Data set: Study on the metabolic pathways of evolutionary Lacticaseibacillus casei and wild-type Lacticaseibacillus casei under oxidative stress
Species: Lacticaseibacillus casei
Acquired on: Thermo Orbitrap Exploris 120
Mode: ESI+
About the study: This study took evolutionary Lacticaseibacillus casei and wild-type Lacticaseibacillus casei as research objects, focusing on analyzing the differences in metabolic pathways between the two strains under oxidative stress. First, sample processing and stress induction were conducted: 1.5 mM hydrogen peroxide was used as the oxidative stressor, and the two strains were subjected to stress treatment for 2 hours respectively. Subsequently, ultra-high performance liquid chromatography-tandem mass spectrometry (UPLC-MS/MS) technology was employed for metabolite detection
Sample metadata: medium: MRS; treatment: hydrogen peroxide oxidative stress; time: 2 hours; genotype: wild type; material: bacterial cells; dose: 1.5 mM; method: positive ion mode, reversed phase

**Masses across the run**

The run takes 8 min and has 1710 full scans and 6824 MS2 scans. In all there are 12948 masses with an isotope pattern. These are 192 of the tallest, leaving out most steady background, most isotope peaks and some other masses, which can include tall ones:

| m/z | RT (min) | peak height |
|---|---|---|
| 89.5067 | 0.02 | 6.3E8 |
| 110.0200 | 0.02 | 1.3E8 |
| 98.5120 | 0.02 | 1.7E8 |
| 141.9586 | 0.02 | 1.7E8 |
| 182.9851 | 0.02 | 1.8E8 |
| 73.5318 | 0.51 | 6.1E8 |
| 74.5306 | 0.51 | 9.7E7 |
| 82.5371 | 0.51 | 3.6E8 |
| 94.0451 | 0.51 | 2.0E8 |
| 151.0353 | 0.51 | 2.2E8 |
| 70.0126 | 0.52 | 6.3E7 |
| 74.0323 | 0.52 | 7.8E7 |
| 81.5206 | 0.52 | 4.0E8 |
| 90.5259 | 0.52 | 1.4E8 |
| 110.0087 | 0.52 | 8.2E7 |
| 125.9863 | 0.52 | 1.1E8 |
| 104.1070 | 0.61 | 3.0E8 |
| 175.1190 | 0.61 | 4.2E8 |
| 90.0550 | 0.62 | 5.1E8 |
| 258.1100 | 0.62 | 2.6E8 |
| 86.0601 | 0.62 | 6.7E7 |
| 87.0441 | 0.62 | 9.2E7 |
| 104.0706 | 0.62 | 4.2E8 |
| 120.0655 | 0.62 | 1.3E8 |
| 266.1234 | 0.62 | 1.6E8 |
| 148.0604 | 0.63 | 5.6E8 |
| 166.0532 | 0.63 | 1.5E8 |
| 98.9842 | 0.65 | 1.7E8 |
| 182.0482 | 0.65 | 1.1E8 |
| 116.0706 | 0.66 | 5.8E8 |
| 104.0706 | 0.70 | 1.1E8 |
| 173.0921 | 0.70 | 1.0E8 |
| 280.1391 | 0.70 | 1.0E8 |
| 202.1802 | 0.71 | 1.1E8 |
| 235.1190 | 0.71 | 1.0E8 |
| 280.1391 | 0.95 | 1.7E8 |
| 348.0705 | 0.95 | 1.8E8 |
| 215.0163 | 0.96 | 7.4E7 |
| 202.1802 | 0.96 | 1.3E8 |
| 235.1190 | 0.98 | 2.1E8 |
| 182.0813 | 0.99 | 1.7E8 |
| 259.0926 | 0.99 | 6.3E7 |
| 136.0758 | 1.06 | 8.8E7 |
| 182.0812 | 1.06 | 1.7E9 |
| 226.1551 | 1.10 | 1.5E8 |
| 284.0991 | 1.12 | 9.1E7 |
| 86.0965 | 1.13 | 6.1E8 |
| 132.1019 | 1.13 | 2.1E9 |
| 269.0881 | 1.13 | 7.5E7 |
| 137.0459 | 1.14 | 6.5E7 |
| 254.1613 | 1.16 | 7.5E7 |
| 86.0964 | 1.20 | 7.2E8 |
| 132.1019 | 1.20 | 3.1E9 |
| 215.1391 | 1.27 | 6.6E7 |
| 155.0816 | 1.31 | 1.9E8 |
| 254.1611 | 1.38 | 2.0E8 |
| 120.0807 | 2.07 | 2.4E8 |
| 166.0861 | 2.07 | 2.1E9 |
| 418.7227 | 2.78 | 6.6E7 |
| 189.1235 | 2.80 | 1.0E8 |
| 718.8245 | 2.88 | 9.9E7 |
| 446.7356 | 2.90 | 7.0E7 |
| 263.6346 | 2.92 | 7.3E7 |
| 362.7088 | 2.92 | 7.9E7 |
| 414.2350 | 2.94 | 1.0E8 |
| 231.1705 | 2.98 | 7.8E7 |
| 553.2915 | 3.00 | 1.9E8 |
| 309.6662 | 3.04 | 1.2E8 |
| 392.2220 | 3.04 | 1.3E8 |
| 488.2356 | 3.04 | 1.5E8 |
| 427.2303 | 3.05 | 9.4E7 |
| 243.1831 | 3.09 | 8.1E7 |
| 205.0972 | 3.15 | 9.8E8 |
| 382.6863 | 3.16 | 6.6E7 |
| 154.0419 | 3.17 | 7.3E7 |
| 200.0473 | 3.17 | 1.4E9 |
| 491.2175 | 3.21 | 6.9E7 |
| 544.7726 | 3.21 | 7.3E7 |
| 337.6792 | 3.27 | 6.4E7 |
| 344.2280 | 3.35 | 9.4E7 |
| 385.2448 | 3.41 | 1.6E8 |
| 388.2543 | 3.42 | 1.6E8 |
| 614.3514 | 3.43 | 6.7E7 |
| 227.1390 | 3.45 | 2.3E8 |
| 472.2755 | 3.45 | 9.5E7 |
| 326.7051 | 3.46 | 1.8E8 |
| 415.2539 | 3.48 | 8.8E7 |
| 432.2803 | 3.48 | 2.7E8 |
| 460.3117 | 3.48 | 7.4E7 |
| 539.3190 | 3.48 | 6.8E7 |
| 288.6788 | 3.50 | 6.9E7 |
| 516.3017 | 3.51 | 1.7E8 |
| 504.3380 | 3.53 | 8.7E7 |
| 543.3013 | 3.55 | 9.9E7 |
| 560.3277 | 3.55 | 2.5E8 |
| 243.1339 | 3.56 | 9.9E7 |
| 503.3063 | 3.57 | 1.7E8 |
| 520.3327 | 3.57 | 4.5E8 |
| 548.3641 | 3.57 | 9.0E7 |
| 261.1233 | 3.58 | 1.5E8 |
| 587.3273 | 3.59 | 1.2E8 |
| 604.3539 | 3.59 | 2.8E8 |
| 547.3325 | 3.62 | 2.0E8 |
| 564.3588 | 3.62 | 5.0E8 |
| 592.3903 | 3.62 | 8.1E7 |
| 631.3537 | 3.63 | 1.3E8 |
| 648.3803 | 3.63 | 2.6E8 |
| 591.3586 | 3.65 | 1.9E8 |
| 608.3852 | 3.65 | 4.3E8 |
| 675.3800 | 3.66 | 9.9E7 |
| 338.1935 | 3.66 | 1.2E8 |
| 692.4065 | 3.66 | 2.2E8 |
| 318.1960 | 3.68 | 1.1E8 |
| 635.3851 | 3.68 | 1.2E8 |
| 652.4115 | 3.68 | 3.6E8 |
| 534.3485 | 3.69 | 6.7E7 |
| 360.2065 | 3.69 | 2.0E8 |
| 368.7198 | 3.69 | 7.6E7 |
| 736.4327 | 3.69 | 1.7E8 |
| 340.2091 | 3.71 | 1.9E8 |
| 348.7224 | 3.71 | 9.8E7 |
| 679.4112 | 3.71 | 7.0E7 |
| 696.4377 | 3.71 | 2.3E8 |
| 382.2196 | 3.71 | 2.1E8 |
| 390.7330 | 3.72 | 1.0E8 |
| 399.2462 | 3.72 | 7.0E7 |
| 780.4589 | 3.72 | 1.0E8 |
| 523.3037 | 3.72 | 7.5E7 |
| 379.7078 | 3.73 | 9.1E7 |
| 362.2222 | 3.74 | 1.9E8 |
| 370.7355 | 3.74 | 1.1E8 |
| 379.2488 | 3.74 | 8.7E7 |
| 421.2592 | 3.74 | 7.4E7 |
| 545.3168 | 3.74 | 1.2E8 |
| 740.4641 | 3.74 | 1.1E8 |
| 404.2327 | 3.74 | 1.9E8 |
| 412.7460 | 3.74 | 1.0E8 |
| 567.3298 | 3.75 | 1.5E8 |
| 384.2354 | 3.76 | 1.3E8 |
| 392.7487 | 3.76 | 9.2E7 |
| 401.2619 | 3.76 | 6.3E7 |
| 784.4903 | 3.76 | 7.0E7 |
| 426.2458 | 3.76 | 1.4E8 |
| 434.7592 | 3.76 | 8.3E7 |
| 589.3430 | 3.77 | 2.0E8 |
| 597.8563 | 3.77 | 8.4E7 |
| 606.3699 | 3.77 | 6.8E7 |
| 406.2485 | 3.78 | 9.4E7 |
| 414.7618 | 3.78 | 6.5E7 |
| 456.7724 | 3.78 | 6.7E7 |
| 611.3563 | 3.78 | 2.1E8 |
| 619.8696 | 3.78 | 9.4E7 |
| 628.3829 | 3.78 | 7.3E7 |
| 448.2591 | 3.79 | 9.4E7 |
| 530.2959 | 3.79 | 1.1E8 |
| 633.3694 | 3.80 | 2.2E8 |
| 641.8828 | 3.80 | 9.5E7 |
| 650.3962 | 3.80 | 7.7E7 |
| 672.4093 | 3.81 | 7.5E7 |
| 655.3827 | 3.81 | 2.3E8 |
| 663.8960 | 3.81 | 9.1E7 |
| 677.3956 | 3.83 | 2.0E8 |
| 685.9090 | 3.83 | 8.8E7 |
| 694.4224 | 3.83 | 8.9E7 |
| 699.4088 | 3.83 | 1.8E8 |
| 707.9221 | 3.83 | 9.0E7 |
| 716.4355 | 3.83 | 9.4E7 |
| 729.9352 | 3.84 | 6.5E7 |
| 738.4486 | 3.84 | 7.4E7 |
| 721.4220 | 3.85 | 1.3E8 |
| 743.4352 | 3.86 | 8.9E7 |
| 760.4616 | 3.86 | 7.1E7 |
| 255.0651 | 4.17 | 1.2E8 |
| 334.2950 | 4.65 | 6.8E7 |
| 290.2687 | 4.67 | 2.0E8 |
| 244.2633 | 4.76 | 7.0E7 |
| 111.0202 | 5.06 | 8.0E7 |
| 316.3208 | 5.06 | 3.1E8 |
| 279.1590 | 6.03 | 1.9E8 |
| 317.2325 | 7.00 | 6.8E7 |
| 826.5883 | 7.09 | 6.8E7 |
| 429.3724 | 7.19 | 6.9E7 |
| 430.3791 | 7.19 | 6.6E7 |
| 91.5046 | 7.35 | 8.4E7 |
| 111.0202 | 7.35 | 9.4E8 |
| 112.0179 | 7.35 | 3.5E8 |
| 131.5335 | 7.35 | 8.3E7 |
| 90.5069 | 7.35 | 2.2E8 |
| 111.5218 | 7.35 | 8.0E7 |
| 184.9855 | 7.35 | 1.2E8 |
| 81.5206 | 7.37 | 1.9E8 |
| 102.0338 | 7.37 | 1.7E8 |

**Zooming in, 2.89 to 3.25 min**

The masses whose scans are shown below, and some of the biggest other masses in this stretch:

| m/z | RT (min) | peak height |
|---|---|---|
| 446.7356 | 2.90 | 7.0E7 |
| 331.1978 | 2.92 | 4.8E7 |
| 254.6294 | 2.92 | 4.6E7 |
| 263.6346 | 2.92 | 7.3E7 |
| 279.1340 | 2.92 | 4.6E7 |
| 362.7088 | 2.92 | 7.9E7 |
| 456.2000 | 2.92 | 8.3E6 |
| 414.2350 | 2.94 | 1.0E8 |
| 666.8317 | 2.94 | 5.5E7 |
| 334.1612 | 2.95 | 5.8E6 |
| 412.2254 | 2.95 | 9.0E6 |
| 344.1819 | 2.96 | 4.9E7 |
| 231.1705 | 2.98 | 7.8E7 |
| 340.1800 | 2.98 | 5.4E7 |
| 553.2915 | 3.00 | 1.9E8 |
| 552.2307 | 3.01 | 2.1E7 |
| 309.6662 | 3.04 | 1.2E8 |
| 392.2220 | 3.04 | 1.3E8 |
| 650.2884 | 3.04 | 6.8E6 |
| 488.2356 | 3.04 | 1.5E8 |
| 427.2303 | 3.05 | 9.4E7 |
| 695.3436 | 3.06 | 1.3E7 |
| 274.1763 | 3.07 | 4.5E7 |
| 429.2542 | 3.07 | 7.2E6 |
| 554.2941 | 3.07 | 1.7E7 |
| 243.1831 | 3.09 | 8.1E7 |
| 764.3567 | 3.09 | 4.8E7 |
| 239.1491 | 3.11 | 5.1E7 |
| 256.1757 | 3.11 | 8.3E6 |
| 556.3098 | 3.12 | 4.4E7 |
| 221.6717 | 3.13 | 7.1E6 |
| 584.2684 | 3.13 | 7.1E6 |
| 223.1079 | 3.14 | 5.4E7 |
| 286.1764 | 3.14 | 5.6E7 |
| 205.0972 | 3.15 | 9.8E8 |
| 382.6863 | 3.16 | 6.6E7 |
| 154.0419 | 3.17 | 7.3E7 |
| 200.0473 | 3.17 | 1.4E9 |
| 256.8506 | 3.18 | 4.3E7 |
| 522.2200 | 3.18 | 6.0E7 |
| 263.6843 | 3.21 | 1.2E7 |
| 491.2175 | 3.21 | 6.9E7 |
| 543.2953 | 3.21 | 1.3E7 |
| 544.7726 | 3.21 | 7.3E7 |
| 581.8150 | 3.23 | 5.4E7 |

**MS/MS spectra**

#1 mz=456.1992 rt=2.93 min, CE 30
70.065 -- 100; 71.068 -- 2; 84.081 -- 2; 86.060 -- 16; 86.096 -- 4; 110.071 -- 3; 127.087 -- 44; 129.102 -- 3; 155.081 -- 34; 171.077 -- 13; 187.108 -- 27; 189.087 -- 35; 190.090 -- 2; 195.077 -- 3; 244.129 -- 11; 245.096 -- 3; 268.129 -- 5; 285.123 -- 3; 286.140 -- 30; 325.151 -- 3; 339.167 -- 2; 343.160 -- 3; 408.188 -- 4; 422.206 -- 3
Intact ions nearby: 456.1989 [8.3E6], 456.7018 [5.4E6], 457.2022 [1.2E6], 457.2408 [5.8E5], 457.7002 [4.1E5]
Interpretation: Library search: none. Ranked ion formulas (unconfirmed): C21H26N7O5+ 0.41. Fragments with one fitting formula: 171.077 C7H11N2O3+, 155.081 C7H11N2O2+, 127.087 C6H11N2O+, 86.060 C4H8NO+, 70.065 C4H8N+.

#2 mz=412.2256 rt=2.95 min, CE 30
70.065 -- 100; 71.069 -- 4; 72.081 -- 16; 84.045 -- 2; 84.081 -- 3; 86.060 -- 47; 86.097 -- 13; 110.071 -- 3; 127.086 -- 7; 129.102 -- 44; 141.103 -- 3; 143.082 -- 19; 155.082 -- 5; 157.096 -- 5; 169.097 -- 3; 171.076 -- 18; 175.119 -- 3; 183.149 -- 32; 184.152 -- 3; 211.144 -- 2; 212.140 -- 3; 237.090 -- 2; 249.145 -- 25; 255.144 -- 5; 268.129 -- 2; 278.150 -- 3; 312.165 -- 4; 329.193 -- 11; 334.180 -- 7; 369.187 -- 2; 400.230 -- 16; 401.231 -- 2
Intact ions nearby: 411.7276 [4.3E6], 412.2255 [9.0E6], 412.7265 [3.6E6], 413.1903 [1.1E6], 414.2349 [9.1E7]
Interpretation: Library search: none. No formula scored well. Fragments with one fitting formula: 171.076 C7H11N2O3+, 143.082 C6H11N2O2+, 129.102 C6H13N2O+, 127.086 C6H11N2O+, 86.097 C5H12N+, 86.060 C4H8NO+, 72.081 C4H10N+, 70.065 C4H8N+. The spectrum may be mixed.

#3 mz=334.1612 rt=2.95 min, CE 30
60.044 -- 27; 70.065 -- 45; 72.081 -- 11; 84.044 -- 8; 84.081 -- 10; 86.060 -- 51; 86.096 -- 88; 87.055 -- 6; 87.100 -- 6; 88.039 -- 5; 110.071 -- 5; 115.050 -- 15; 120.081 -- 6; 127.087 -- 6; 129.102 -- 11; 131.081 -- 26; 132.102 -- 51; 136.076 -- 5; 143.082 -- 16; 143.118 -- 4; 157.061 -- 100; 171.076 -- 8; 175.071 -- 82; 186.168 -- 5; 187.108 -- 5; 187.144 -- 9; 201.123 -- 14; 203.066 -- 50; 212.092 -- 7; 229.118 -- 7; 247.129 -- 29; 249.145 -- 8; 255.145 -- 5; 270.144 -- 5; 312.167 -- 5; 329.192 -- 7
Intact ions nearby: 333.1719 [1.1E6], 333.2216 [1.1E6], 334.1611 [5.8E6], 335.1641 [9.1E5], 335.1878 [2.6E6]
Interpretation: Tentatively Ser-Asp-Leu, CC(C)CC(NC(=O)C(CC(=O)O)NC(=O)C(N)CO)C(=O)O or a related isomer (C13H23N3O7, [M+H]+). (p = 0.51). Likely class: Polypeptides.
Possible structures for C13H23N3O7 [M+H]+ (probability):
- 0.22 Ser-Asp-Leu, CC(C)CC(NC(=O)C(CC(=O)O)NC(=O)C(N)CO)C(=O)O
- 0.08 Ser-Asp-Ile, CCC(C)C(NC(=O)C(CC(=O)O)NC(=O)C(N)CO)C(=O)O
- 0.70 none of these
Fragment ions:
- m/z 60.044 C2H6NO+
- m/z 70.065 C4H8N+
- m/z 72.081 C4H10N+
- m/z 84.044 C4H6NO+
- m/z 84.081 C5H10N+
- m/z 86.060 C4H8NO+
- m/z 86.096 C5H12N+
- m/z 87.055 C3H7N2O+
- m/z 88.039 C3H6NO2+
- m/z 110.071 C5H8N3+
- m/z 115.050 C4H7N2O2+
- m/z 120.081 C8H10N+
- m/z 127.087 C6H11N2O+
- m/z 129.102 C6H13N2O+
- m/z 131.081 C5H11N2O2+
- m/z 132.102 C6H14NO2+
- m/z 136.076 C8H10NO+
- m/z 143.082 C6H11N2O2+
- m/z 143.118 C7H15N2O+
- m/z 157.061 C6H9N2O3+
- m/z 171.076 C7H11N2O3+
- m/z 175.071 C6H11N2O4+
- m/z 187.108 C8H15N2O3+
- m/z 187.144 C9H19N2O2+
- m/z 201.123 C9H17N2O3+
- m/z 203.066 C7H11N2O5+
- m/z 212.092 C10H14NO4+
- m/z 229.118 C10H17N2O4+
- m/z 247.129 C10H19N2O5+
- m/z 249.145 C10H21N2O5+

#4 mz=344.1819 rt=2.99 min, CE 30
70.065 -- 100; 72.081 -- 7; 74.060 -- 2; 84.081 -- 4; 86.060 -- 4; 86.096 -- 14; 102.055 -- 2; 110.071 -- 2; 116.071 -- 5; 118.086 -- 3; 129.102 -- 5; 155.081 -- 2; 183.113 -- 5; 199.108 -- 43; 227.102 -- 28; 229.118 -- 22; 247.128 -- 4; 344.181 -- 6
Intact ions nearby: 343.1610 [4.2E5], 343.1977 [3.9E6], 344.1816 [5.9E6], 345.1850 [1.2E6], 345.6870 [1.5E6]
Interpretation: Likely Pro-Glu-Val, CC(C)C(NC(=O)C(CCC(=O)O)NC(=O)C1CCCN1)C(=O)O or a close isomer (C15H25N3O6, [M+H]+). (p = 0.75).
Fragment ions:
- m/z 70.065 C4H8N+
- m/z 72.081 C4H10N+
- m/z 84.081 C5H10N+
- m/z 86.060 C4H8NO+
- m/z 86.096 C5H12N+
- m/z 116.071 C5H10NO2+
- m/z 129.102 C6H13N2O+
- m/z 183.113 C9H15N2O2+
- m/z 199.108 C9H15N2O3+
- m/z 227.102 C10H15N2O4+
- m/z 229.118 C10H17N2O4+
- m/z 344.181 C15H26N3O6+ (precursor)

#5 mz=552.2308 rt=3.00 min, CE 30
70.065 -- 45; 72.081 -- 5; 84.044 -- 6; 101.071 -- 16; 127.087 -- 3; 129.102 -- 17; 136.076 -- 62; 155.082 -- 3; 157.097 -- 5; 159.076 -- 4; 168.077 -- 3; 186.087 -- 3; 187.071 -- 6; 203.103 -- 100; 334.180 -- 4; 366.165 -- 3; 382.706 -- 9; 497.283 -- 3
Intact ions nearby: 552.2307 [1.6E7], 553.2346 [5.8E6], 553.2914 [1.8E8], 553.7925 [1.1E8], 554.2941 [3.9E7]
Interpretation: Tentatively CC(NC(=O)C(N)CC(=O)O)C(=O)NC(Cc1ccc(O)cc1)C(=O)N1CCCC1C(=O)NC(CO)C(=O)O or a related isomer (C24H33N5O10, [M+H]+). (p = 0.51).
Possible structures for C24H33N5O10 [M+H]+ (probability):
- 0.24 CC(NC(=O)C(N)CC(=O)O)C(=O)NC(Cc1ccc(O)cc1)C(=O)N1CCCC1C(=O)NC(CO)C(=O)O
- 0.03 NCC(=O)NC(CCC(=O)O)C(=O)NC(Cc1ccc(O)cc1)C(=O)N1CCCC1C(=O)NC(CO)C(=O)O (in silico)
- 0.73 none of these
Fragment ions:
- m/z 70.065 C4H8N+
- m/z 72.081 C4H10N+
- m/z 84.044 C4H6NO+
- m/z 101.071 C4H9N2O+
- m/z 129.102 C6H13N2O+
- m/z 136.076 C8H10NO+
- m/z 157.097 C7H13N2O2+
- m/z 187.071 C7H11N2O4+
- m/z 203.103 C8H15N2O4+
- m/z 334.180 C22H24NO2+

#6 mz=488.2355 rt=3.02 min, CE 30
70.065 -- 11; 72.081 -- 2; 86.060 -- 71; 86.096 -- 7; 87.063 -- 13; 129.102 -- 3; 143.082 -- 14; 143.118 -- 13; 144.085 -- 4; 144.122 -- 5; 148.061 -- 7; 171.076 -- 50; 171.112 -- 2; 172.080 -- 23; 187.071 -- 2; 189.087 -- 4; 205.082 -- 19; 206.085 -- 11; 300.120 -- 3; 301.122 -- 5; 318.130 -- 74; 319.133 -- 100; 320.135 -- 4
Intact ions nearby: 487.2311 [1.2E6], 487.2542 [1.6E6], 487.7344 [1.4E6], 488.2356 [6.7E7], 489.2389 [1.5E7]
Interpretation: Tentatively CC(C)CC(NC(=O)CN)C(=O)N1CC(O)CC1C(=O)NCC(=O)NC(CCC(=O)O)C(=O)O or a related isomer (C20H33N5O9, [M+H]+). (p = 0.51).
Possible structures for C20H33N5O9 [M+H]+ (probability):
- 0.41 CC(C)CC(NC(=O)CN)C(=O)N1CC(O)CC1C(=O)NCC(=O)NC(CCC(=O)O)C(=O)O
- 0.04 CCC(C)C(NC(=O)CN)C(=O)N1CC(O)CC1C(=O)NCC(=O)NC(CCC(=O)O)C(=O)O (in silico)
- 0.55 none of these
Fragment ions:
- m/z 70.065 C4H8N+
- m/z 86.060 C4H8NO+
- m/z 86.096 C5H12N+
- m/z 143.082 C6H11N2O2+
- m/z 143.118 C7H15N2O+
- m/z 148.061 C5H10NO4+
- m/z 171.076 C7H11N2O3+
- m/z 189.087 C7H13N2O4+
- m/z 205.082 C7H13N2O5+
- m/z 318.130 C12H20N3O7+

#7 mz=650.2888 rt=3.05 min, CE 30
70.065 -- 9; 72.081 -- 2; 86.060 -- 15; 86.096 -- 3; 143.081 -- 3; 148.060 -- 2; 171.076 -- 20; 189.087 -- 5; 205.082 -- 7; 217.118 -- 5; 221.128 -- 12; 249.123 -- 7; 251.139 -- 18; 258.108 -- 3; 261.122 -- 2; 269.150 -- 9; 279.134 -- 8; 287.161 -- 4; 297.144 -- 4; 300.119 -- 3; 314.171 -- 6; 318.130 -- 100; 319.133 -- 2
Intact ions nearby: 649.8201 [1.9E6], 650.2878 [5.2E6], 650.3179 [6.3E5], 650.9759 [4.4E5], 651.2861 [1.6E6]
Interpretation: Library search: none. No formula scored well. Fragments with one fitting formula: 171.076 C7H11N2O3+, 86.060 C4H8NO+, 70.065 C4H8N+.

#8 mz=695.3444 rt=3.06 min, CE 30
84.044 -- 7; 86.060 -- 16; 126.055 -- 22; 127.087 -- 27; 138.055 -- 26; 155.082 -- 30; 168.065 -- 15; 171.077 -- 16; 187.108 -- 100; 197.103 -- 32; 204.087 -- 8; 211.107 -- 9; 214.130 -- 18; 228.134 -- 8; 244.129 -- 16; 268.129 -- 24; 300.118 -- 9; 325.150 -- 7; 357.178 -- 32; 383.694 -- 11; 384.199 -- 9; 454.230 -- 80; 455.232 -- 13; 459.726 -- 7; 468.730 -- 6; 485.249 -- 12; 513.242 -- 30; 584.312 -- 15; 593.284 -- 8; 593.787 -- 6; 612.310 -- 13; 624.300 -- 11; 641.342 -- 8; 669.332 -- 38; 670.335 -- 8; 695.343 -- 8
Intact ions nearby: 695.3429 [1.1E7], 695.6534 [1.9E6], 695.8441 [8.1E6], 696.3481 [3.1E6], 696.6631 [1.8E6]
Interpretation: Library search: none. No formula scored well. Fragments with one fitting formula: 171.077 C7H11N2O3+, 168.065 C8H10NO3+, 155.082 C7H11N2O2+, 138.055 C7H8NO2+, 127.087 C6H11N2O+, 126.055 C6H8NO2+, 86.060 C4H8NO+, 84.044 C4H6NO+. The spectrum may be mixed.

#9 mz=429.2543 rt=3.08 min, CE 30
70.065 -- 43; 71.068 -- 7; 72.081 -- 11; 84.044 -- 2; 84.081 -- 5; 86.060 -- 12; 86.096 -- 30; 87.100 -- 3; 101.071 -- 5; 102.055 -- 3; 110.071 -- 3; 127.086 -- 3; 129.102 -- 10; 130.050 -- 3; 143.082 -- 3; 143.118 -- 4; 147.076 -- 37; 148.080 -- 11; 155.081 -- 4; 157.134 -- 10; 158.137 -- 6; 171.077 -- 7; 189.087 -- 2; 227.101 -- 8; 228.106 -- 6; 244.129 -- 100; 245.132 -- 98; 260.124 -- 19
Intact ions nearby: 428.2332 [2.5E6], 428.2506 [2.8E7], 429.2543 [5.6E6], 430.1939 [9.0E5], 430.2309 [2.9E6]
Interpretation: Ion C19H34N5O6+, likely [M+H]+ of C19H33N5O6; structure open. (p = 0.91) Likely class: Polypeptides. What was isolated is the M+1 isotope of that ion.

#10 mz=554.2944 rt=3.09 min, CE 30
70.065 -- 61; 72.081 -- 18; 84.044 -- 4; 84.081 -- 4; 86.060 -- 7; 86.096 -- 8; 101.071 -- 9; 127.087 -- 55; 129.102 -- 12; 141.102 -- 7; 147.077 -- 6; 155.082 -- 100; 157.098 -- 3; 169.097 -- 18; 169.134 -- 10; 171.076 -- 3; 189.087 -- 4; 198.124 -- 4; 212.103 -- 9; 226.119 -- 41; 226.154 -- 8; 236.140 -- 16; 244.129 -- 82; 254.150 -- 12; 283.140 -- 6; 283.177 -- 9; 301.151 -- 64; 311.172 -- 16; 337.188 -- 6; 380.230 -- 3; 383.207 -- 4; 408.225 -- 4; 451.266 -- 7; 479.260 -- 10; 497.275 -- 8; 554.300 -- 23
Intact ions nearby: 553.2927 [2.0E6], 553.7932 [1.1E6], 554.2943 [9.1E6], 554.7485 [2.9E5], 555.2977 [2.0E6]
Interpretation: Ion C24H40N7O8+, likely [M+H]+ of C24H39N7O8; structure open. (p = 0.81). Likely class: Polypeptides.
Possible structures for C24H39N7O8 [M+H]+ (probability):
- 0.13 CC(NC(=O)C1CCCN1C(=O)CNC(=O)C(NC(=O)C1CCCN1C(=O)CN)C(C)C)C(=O)NCC(=O)O (in silico)
- 0.87 none of these
Fragment ions:
- m/z 70.065 C4H8N+
- m/z 72.081 C4H10N+
- m/z 84.044 C4H6NO+
- m/z 86.060 C4H8NO+
- m/z 86.096 C5H12N+
- m/z 101.071 C4H9N2O+
- m/z 127.087 C6H11N2O+
- m/z 129.102 C6H13N2O+
- m/z 141.102 C7H13N2O+
- m/z 147.077 C5H11N2O3+
- m/z 155.082 C7H11N2O2+
- m/z 169.097 C8H13N2O2+
- m/z 169.134 C9H17N2O+
- m/z 189.087 C7H13N2O4+
- m/z 198.124 C9H16N3O2+
- m/z 212.103 C9H14N3O3+
- m/z 226.119 C10H16N3O3+
- m/z 226.154 C11H20N3O2+
- m/z 236.140 C12H18N3O2+
- m/z 244.129 C10H18N3O4+
- m/z 254.150 C12H20N3O3+
- m/z 283.140 C12H19N4O4+
- m/z 283.177 C13H23N4O3+
- m/z 301.151 C12H21N4O5+
- m/z 311.172 C14H23N4O4+
- m/z 337.188 C16H25N4O4+
- m/z 451.266 C21H35N6O5+
- m/z 479.260 C22H35N6O6+

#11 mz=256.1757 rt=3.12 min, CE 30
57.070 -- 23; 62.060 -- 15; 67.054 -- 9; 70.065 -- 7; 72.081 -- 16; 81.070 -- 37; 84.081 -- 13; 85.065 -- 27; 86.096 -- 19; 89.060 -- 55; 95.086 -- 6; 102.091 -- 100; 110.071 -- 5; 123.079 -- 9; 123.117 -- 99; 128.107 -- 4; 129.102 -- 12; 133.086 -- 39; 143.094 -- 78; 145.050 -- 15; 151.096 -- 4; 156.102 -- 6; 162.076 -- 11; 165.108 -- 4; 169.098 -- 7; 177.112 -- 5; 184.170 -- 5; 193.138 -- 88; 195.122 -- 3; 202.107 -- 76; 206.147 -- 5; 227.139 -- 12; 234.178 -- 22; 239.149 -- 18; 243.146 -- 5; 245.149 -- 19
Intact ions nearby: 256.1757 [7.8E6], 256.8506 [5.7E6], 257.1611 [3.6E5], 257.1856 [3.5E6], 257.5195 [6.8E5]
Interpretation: Composition C10H26NO6+; not identified further. (p = 0.98). Likely class: Organooxygen compounds. This scan alone may not settle the call.
Fragment ions:
- m/z 57.070 C4H9+
- m/z 67.054 C5H7+
- m/z 81.070 C6H9+
- m/z 85.065 C5H9O+
- m/z 89.060 C4H9O2+
- m/z 95.086 C7H11+
- m/z 123.117 C9H15+
- m/z 133.086 C6H13O3+
- m/z 156.102 C8H14NO2+
- m/z 177.112 C8H17O4+
- m/z 239.149 C10H23O6+

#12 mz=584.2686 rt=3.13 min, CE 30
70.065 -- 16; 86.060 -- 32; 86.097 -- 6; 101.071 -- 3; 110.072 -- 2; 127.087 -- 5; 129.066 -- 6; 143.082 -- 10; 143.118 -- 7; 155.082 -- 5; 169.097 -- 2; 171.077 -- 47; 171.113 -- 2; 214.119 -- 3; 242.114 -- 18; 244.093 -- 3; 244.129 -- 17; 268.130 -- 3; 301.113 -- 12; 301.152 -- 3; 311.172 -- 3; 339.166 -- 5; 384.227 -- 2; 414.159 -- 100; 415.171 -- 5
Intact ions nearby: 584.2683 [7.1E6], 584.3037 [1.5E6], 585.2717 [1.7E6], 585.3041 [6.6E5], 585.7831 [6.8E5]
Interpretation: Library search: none. No formula scored well. Fragments with one fitting formula: 171.077 C7H11N2O3+, 155.082 C7H11N2O2+, 143.118 C7H15N2O+, 143.082 C6H11N2O2+, 129.066 C5H9N2O2+, 86.097 C5H12N+, 86.060 C4H8NO+, 70.065 C4H8N+.

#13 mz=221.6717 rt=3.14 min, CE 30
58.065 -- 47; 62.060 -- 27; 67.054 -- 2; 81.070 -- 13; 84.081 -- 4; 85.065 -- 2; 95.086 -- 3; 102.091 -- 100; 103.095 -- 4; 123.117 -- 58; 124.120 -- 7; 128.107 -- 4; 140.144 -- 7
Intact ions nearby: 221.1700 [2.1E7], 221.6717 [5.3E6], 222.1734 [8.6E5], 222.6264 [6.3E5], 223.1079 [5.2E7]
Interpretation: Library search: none. No formula scored well. The spectrum may be mixed.

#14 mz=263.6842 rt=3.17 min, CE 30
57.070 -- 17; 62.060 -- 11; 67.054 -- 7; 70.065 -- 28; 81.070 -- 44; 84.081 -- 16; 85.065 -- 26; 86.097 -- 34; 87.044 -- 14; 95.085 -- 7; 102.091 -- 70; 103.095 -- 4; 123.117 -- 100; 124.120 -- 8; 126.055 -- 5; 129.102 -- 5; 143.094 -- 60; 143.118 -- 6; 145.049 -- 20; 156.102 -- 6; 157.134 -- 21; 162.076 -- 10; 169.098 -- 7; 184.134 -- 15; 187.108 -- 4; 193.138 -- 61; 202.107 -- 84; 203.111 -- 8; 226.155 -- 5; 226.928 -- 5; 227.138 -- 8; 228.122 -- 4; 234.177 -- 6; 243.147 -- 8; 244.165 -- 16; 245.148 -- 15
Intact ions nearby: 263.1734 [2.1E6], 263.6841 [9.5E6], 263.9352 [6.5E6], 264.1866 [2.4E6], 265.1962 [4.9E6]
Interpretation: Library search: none. No formula scored well. Fragments with one fitting formula: 62.060 C2H8NO+, 57.070 C4H9+. The spectrum may be mixed.

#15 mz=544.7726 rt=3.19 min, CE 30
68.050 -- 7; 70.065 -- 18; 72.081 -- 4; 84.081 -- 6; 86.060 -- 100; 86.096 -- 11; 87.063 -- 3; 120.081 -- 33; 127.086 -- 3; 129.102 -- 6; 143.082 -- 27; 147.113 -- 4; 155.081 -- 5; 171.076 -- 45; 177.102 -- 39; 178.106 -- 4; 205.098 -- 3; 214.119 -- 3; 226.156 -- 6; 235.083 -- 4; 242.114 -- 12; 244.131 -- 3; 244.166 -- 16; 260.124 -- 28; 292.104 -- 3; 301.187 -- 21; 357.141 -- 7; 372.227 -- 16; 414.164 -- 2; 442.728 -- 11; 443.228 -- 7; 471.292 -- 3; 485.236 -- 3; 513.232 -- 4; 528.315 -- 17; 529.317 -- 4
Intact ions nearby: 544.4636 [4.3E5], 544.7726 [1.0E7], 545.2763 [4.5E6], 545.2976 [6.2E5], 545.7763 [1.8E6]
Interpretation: Reads as multiply charged ion. This ion alone may not settle the call. (p = 0.90)

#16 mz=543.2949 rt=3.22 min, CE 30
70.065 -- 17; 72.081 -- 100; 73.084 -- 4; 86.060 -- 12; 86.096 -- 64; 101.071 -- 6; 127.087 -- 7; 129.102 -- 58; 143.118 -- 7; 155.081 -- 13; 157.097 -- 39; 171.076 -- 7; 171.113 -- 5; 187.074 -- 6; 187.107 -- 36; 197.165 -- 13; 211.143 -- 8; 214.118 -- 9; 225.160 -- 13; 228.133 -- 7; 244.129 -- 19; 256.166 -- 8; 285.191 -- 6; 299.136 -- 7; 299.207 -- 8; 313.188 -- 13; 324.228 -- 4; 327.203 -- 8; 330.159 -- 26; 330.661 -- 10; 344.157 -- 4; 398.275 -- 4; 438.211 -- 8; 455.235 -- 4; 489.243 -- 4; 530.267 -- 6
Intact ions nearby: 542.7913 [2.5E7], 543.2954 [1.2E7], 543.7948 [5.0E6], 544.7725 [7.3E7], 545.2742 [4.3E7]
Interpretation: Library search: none. No formula scored well. Fragments with one fitting formula: 171.076 C7H11N2O3+, 157.097 C7H13N2O2+, 155.081 C7H11N2O2+, 143.118 C7H15N2O+, 129.102 C6H13N2O+, 127.087 C6H11N2O+, 101.071 C4H9N2O+, 86.096 C5H12N+, 86.060 C4H8NO+, 72.081 C4H10N+, 70.065 C4H8N+. The spectrum may be mixed.

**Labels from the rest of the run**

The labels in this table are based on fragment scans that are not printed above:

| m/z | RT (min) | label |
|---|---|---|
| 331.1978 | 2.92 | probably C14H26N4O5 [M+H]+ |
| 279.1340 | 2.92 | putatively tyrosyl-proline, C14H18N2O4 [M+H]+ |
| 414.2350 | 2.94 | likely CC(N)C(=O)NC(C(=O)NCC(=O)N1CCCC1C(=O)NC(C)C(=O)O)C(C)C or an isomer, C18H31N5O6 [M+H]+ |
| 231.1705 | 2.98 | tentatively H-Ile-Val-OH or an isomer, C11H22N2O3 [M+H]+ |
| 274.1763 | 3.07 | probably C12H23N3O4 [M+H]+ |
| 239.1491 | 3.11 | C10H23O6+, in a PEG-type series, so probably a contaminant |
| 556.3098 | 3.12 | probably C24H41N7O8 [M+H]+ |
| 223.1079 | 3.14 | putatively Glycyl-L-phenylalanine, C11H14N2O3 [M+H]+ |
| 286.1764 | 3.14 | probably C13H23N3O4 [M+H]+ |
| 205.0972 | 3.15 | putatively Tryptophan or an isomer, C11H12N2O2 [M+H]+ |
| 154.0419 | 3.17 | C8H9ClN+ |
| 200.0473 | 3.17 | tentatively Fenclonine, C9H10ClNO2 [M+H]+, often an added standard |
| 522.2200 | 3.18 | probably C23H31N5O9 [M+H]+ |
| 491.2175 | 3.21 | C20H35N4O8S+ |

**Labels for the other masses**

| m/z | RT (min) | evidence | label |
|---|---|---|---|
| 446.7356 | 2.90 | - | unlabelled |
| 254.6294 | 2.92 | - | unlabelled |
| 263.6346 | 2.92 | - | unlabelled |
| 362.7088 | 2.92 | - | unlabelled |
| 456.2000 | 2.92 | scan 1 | unlabelled |
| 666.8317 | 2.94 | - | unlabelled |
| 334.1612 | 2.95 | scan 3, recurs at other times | tentatively Ser-Asp-Leu or an isomer, C13H23N3O7 [M+H]+ (perhaps background, or a peak's tail) |
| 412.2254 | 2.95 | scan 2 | unlabelled |
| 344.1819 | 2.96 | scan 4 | likely Pro-Glu-Val or an isomer, C15H25N3O6 [M+H]+ |
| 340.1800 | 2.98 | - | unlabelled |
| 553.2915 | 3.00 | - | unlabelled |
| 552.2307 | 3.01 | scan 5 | tentatively CC(NC(=O)C(N)CC(=O)O)C(=O)NC(Cc1ccc(O)cc1)C(=O)N1CCCC1C(=O)NC(CO)C(=O)O or an isomer, C24H33N5O10 [M+H]+ |
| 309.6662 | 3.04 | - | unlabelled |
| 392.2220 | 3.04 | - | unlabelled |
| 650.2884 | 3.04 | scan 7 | unlabelled |
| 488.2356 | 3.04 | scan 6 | tentatively CC(C)CC(NC(=O)CN)C(=O)N1CC(O)CC1C(=O)NCC(=O)NC(CCC(=O)O)C(=O)O or an isomer, C20H33N5O9 [M+H]+ |
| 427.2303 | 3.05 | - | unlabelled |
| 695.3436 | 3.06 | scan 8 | unlabelled |
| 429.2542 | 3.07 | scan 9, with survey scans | probably an isotope peak of 428.2507 |
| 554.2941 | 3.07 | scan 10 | probably C24H39N7O8 [M+H]+ |
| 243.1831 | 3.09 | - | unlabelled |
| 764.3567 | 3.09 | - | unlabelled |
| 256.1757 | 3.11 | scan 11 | probably C10H26NO6+, in a PEG-type series, so probably a contaminant |
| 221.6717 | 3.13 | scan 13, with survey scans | probably an isotope peak of 221.1700 |
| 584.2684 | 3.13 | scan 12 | unlabelled |
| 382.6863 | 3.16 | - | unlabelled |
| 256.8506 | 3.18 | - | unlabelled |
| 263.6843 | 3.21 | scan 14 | unlabelled |
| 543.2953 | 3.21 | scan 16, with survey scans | probably an isotope peak of 542.7914 |
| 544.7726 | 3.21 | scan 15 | probably a multiply charged ion |
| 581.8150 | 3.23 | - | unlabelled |